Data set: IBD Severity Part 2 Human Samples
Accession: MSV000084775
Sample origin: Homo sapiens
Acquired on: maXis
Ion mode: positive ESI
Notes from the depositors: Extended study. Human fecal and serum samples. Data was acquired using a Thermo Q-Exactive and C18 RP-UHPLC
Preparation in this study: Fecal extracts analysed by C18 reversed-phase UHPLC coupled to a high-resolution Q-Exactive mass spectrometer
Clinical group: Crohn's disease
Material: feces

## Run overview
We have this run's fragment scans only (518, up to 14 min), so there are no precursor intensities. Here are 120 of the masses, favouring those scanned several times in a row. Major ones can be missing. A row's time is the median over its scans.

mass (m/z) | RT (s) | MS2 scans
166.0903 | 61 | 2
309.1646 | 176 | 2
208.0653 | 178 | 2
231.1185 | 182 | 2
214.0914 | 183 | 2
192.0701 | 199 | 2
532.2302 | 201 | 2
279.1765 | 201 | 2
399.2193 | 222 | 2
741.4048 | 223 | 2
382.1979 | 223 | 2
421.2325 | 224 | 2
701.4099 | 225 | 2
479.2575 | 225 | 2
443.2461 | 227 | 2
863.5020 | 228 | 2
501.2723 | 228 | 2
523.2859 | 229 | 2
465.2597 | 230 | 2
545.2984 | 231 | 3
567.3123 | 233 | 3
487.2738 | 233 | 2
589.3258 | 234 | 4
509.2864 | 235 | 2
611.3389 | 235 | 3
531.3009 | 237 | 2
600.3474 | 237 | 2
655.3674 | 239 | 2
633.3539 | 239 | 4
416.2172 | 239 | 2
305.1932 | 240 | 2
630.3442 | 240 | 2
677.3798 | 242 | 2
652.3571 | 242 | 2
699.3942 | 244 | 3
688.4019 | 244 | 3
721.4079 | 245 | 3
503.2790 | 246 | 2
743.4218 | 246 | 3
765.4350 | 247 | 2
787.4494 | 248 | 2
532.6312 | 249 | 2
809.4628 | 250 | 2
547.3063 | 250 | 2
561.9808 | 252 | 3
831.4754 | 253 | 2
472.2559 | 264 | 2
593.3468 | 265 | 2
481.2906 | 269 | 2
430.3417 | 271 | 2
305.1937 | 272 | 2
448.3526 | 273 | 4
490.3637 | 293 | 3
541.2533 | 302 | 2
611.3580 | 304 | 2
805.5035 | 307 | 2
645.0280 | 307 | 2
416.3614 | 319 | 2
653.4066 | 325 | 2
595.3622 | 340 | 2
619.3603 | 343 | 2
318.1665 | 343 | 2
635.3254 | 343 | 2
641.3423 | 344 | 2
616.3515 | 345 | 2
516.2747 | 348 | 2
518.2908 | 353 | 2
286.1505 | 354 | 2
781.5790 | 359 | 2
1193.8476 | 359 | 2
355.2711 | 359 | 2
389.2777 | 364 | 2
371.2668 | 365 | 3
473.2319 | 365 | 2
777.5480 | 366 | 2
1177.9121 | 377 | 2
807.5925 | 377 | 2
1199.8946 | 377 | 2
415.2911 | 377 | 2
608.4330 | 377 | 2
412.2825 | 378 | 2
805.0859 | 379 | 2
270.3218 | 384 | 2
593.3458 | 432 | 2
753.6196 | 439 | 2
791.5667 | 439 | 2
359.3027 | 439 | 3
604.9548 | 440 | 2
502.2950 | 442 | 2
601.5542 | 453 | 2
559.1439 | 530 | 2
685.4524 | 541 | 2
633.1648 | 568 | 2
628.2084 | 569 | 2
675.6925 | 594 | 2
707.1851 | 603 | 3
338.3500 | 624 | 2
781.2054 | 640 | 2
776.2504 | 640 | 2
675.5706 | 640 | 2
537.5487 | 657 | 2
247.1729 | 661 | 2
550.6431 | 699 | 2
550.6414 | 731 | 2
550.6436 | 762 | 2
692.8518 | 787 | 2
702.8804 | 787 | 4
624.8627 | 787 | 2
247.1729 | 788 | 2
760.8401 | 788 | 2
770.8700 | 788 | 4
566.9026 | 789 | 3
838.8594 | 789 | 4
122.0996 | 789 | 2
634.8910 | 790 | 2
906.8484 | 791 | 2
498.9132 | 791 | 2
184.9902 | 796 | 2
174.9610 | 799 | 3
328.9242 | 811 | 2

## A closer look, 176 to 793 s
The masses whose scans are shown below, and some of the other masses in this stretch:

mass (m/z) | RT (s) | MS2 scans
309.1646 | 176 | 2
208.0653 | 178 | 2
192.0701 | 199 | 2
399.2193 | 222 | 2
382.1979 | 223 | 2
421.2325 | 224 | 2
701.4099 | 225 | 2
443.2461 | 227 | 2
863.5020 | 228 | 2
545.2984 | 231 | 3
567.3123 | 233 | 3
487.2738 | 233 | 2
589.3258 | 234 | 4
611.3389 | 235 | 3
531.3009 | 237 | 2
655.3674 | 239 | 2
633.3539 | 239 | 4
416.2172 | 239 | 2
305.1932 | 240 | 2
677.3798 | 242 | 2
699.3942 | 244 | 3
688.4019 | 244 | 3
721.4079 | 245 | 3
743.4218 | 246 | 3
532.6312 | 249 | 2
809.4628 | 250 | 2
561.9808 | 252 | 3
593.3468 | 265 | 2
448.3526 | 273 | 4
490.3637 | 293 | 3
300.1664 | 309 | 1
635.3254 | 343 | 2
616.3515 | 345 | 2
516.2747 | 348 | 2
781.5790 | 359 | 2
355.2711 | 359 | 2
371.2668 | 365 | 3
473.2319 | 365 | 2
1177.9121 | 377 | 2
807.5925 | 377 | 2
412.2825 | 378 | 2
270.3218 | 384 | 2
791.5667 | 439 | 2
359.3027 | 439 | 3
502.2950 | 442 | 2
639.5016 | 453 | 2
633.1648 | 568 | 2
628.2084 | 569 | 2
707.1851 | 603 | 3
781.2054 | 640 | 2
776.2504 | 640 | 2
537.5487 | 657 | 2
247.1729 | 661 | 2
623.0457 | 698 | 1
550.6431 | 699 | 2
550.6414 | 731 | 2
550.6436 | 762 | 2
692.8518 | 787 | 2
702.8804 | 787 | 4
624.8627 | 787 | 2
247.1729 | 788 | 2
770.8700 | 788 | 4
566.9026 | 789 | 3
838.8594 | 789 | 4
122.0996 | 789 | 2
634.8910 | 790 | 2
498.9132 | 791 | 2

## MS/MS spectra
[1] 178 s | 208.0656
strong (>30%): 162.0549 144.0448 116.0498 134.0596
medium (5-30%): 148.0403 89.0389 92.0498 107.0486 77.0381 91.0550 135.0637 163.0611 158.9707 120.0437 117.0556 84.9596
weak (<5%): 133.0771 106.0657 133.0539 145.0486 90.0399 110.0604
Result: C7H14NO4S+; most likely C7H13NO4S as [M+H]+. No structure assigned.

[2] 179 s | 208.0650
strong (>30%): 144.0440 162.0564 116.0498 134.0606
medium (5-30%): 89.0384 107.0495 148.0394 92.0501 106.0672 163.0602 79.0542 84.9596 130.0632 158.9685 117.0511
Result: C7H14NO4S+; most likely C7H13NO4S as [M+H]+. No structure assigned.

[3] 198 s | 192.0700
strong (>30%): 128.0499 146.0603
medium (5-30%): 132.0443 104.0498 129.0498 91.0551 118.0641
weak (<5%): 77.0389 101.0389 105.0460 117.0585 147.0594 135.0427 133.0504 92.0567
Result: Probably not a sample metabolite as such: calcium adduct ion, CaC7H12N4+. Estimated probability 0.59.

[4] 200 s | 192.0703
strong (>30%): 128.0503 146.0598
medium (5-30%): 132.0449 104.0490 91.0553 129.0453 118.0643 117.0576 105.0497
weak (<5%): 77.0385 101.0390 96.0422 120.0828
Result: Probably not a sample metabolite as such: calcium adduct ion, CaC7H12N4+. Estimated probability 0.59.

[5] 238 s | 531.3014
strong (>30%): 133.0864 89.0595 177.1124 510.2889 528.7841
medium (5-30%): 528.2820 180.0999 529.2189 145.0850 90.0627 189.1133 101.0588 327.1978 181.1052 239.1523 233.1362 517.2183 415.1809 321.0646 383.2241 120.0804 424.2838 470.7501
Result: Tentative composition C23H47O13+. Estimated probability 0.56.
Structure candidates for C23H46O13 [M+H]+, most likely first:
- O=C(O)CCOCCOCCOCCOCCOCCOCCOCCOCCOCCOCCO: 0.30
- COC(=O)COCCOCCOCCOCCOCCOCCOCCOCCOCCOCCO: 0.07
- CC(OCCOCCOCCOCCOCCOCCOCCOCCOCCOCCO)C(=O)O: 0.05
- not listed: 0.58
Fragment ions:
- m/z 89.0595 C4H9O2+
- m/z 101.0588 C5H9O2+
- m/z 133.0864 C6H13O3+
- m/z 145.0850 C7H13O3+
- m/z 177.1124 C8H17O4+
- m/z 181.1052 C7H17O5+
- m/z 189.1133 C9H17O4+
- m/z 233.1362 C11H21O5+
- m/z 321.0646 C8H17O13+
- m/z 327.1978 C14H31O8+
- m/z 383.2241 C17H35O9+ loss of C6H12O4
- m/z 415.1809 C16H31O12+ loss of C7H16O

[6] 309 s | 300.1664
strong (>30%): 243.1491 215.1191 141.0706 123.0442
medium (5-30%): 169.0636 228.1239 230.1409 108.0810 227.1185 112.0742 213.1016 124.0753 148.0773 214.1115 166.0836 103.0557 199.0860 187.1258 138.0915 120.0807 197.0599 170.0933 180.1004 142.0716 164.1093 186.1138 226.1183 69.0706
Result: Probably not a sample metabolite as such: calcium adduct ion, CaC14H30NOS+. Estimated probability 0.52.

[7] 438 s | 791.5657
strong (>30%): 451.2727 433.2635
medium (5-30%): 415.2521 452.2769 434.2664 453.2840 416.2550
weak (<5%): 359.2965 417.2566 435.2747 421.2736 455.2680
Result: Tentative composition C48H80KO6+. This ion alone may not settle the call. Some main peaks are unassigned, so the spectrum may be mixed.

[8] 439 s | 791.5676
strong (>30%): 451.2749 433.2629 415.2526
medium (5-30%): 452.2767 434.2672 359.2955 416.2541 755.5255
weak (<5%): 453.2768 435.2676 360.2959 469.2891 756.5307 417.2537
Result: Tentative composition C48H80KO6+. This ion alone may not settle the call. Estimated probability 0.52.
Fragment ions:
- m/z 359.2955 C24H39O2+
- m/z 451.2749 C24H44KO5+
- m/z 755.5255 C48H76KO4+ loss of 2 H2O

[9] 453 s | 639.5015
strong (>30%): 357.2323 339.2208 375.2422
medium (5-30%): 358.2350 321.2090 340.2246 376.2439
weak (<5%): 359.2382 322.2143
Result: Tentative composition C36H67N2O7+. This spectrum alone may not be enough to confirm it. Estimated probability 0.57.
Structure candidates for C36H66N2O7 [M+H]+, most likely first:
- CC(C)CCCCCCCC=CCCC(=O)OC(CCCCCCCCCCC(C)C)CC(=O)NCC(=O)NC(CO)C(=O)O: 0.16
- CCCCCC=CCCCCCCCC(=O)OC(CCCCCCCC)CCCCCCC(=O)NCC(=O)NC(CO)C(=O)O: 0.06
- not listed: 0.78
Fragment ions:
- m/z 357.2323 C18H33N2O5+

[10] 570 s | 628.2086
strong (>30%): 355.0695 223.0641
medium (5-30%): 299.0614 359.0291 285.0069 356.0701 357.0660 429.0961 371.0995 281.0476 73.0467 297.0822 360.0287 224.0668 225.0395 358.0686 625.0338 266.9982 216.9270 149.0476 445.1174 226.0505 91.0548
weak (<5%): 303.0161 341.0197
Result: Likely siloxane background ion. A better scan would help confirm this. Estimated probability 0.93.

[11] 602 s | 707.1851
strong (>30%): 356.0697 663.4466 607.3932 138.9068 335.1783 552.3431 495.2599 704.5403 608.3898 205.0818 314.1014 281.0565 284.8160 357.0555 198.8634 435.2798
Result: Tentative composition C30H36NaO18+. This ion alone may not settle the call.

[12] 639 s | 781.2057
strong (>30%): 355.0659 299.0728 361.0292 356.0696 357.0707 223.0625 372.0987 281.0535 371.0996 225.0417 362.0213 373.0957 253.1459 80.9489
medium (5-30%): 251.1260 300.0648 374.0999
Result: Likely siloxane background ion. A better scan would help confirm this. Estimated probability 0.93.

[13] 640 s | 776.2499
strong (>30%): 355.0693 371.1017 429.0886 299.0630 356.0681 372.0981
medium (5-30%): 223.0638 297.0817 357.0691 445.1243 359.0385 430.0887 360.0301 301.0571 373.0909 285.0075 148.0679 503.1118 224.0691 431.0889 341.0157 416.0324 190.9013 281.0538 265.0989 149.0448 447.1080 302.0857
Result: Likely siloxane background ion. Estimated probability 0.95.

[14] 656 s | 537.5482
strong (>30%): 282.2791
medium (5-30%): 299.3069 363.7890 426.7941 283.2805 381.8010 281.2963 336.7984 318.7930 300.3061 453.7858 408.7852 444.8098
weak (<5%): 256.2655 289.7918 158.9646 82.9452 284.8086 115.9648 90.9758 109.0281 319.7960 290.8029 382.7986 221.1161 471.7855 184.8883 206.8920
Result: Likely inorganic or metal-containing ion. A better scan would help confirm this. Estimated probability 0.63.

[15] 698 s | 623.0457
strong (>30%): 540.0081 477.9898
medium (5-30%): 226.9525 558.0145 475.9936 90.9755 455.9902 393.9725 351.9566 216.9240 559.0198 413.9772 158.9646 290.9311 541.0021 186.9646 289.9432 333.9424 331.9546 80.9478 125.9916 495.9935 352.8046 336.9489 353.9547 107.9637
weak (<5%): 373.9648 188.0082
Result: Likely inorganic or metal-containing ion. A better scan would help confirm this. Estimated probability 0.78.

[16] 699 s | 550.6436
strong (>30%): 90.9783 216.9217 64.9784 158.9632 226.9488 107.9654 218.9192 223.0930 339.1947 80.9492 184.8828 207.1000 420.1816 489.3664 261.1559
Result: Likely inorganic or metal-containing ion. A better scan would help confirm this. Estimated probability 0.69.

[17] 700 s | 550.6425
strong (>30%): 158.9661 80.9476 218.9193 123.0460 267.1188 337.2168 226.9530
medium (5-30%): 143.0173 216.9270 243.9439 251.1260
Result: Likely inorganic or metal-containing ion. A better scan would help confirm this. Estimated probability 0.62.

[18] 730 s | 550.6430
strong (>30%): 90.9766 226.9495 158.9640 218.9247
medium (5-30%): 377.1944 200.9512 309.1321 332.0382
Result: Likely inorganic or metal-containing ion. A better scan would help confirm this. Estimated probability 0.72.

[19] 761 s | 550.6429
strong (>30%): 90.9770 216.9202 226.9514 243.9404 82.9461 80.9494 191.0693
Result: Likely inorganic or metal-containing ion. A better scan would help confirm this. Estimated probability 0.71.

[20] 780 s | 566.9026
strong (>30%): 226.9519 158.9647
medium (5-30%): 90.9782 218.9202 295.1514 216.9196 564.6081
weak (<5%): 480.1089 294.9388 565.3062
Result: Likely inorganic or metal-containing ion. Estimated probability 0.80.

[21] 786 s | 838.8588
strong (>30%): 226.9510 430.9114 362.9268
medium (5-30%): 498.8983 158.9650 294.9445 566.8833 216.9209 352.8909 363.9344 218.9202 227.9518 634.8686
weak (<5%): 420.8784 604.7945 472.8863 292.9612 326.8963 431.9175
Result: Probably not a sample metabolite as such: salt cluster ion, C12H8O20F6Na11+. Estimated probability 0.89.

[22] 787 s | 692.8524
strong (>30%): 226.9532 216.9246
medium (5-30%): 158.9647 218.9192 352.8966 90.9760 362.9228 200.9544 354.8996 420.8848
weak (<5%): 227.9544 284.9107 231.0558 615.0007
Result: Likely inorganic or metal-containing ion. Estimated probability 0.80.

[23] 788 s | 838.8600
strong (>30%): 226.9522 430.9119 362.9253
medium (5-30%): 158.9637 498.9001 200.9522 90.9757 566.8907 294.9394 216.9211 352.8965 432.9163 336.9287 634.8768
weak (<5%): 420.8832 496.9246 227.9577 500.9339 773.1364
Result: Probably not a sample metabolite as such: salt cluster ion, C12H8O20F6Na11+. Estimated probability 0.89.

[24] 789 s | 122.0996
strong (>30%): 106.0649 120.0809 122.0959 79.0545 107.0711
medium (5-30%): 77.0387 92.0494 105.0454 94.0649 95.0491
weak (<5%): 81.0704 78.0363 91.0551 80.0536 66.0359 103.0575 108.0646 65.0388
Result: C8H12N+; most likely C8H11N as [M+H]+. No structure assigned. Estimated probability 0.88.
Structure candidates for C8H11N [M+H]+, most likely first:
- 2,4,6-Trimethylpyridine, Cc1cc(C)nc(C)c1: 0.25
- 2,4-Dimethylaniline, Cc1ccc(N)c(C)c1: 0.07
- N,N-Dimethylaniline, CN(C)c1ccccc1: 0.04
- not listed: 0.64
Fragment ions:
- m/z 77.0387 C6H5+ loss of C2H7N
- m/z 79.0545 C6H7+ loss of C2H5N
- m/z 81.0704 C6H9+ loss of C2H3N
- m/z 91.0551 C7H7+ loss of CH5N
- m/z 92.0494 C6H6N+ loss of C2H6
- m/z 94.0649 C6H8N+ loss of C2H4
- m/z 106.0649 C7H8N+ loss of CH4
- m/z 122.0959 precursor

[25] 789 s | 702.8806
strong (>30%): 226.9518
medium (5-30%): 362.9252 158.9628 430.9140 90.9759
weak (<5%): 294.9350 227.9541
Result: Probably not a sample metabolite as such: salt cluster ion, C10O10F15Na6+. Estimated probability 0.64.

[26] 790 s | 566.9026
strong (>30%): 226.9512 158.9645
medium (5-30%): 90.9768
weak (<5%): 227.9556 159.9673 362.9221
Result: Likely inorganic or metal-containing ion. Estimated probability 0.80.

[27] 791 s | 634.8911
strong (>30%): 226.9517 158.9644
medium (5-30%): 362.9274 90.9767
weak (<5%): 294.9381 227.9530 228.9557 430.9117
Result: Likely inorganic or metal-containing ion. Estimated probability 0.80.

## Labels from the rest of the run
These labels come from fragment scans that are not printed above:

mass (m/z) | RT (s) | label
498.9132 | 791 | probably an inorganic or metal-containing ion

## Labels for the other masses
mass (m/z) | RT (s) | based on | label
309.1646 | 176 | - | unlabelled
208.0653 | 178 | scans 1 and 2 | probably C7H13NO4S [M+H]+
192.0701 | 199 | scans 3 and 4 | probably a calcium adduct ion
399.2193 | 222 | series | probably an ethoxylated polymer, in a series with steps of C2H4O
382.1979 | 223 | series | probably an ethoxylated polymer, in a series with steps of C2H4O
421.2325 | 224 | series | probably an ethoxylated polymer, in a series with steps of C2H4O
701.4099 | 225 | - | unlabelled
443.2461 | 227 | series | probably an ethoxylated polymer, in a series with steps of C2H4O
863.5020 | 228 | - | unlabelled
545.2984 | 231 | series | probably an ethoxylated polymer, in a series with steps of C2H4O
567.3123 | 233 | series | probably an ethoxylated polymer, in a series with steps of C2H4O
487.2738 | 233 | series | probably an ethoxylated polymer, in a series with steps of C2H4O
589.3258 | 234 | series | probably an ethoxylated polymer, in a series with steps of C2H4O
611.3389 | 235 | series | probably an ethoxylated polymer, in a series with steps of C2H4O
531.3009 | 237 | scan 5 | tentatively C23H47O13+, in a PEG-type series, so probably a contaminant
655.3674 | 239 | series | probably an ethoxylated polymer, in a series with steps of C2H4O
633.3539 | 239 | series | probably an ethoxylated polymer, in a series with steps of C2H4O
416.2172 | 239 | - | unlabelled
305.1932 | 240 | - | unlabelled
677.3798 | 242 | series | probably an ethoxylated polymer, in a series with steps of C2H4O
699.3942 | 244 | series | probably an ethoxylated polymer, in a series with steps of C2H4O
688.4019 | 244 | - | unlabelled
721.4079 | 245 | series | probably an ethoxylated polymer, in a series with steps of C2H4O
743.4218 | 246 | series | probably an ethoxylated polymer, in a series with steps of C2H4O
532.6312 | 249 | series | probably an ethoxylated polymer, in a series with steps of C2H4O
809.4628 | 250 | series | probably an ethoxylated polymer, in a series with steps of C2H4O
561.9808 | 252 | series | probably an ethoxylated polymer, in a series with steps of C2H4O
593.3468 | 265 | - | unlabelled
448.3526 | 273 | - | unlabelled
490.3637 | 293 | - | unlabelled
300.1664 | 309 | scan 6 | probably a calcium adduct ion
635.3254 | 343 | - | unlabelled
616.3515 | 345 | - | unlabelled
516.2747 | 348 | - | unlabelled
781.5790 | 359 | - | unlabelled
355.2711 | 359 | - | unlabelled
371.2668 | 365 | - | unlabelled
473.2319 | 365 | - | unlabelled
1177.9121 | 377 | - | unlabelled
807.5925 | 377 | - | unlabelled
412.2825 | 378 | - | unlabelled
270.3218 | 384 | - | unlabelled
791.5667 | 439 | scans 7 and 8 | tentatively C48H80KO6+ (the spectrum may be mixed)
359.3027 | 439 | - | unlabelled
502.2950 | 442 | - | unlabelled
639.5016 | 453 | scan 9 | tentatively C36H67N2O7+
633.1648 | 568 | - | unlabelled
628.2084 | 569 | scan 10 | probably a siloxane background ion
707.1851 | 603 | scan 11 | tentatively C30H36NaO18+
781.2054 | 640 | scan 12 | probably a siloxane background ion
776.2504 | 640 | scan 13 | probably a siloxane background ion
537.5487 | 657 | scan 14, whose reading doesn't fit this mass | unlabelled
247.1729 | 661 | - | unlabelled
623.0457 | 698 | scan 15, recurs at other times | probably an inorganic or metal-containing ion (perhaps background, or a peak's tail)
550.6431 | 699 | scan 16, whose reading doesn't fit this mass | unlabelled
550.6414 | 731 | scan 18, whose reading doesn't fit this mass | unlabelled
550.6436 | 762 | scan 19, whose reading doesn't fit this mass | unlabelled
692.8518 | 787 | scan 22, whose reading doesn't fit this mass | unlabelled
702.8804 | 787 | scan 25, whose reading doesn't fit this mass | unlabelled
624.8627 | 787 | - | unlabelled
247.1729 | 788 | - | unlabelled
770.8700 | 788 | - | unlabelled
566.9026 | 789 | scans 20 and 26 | probably an inorganic or metal-containing ion
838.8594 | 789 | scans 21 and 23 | probably a salt cluster ion
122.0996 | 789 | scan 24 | probably C8H11N [M+H]+
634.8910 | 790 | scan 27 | probably an inorganic or metal-containing ion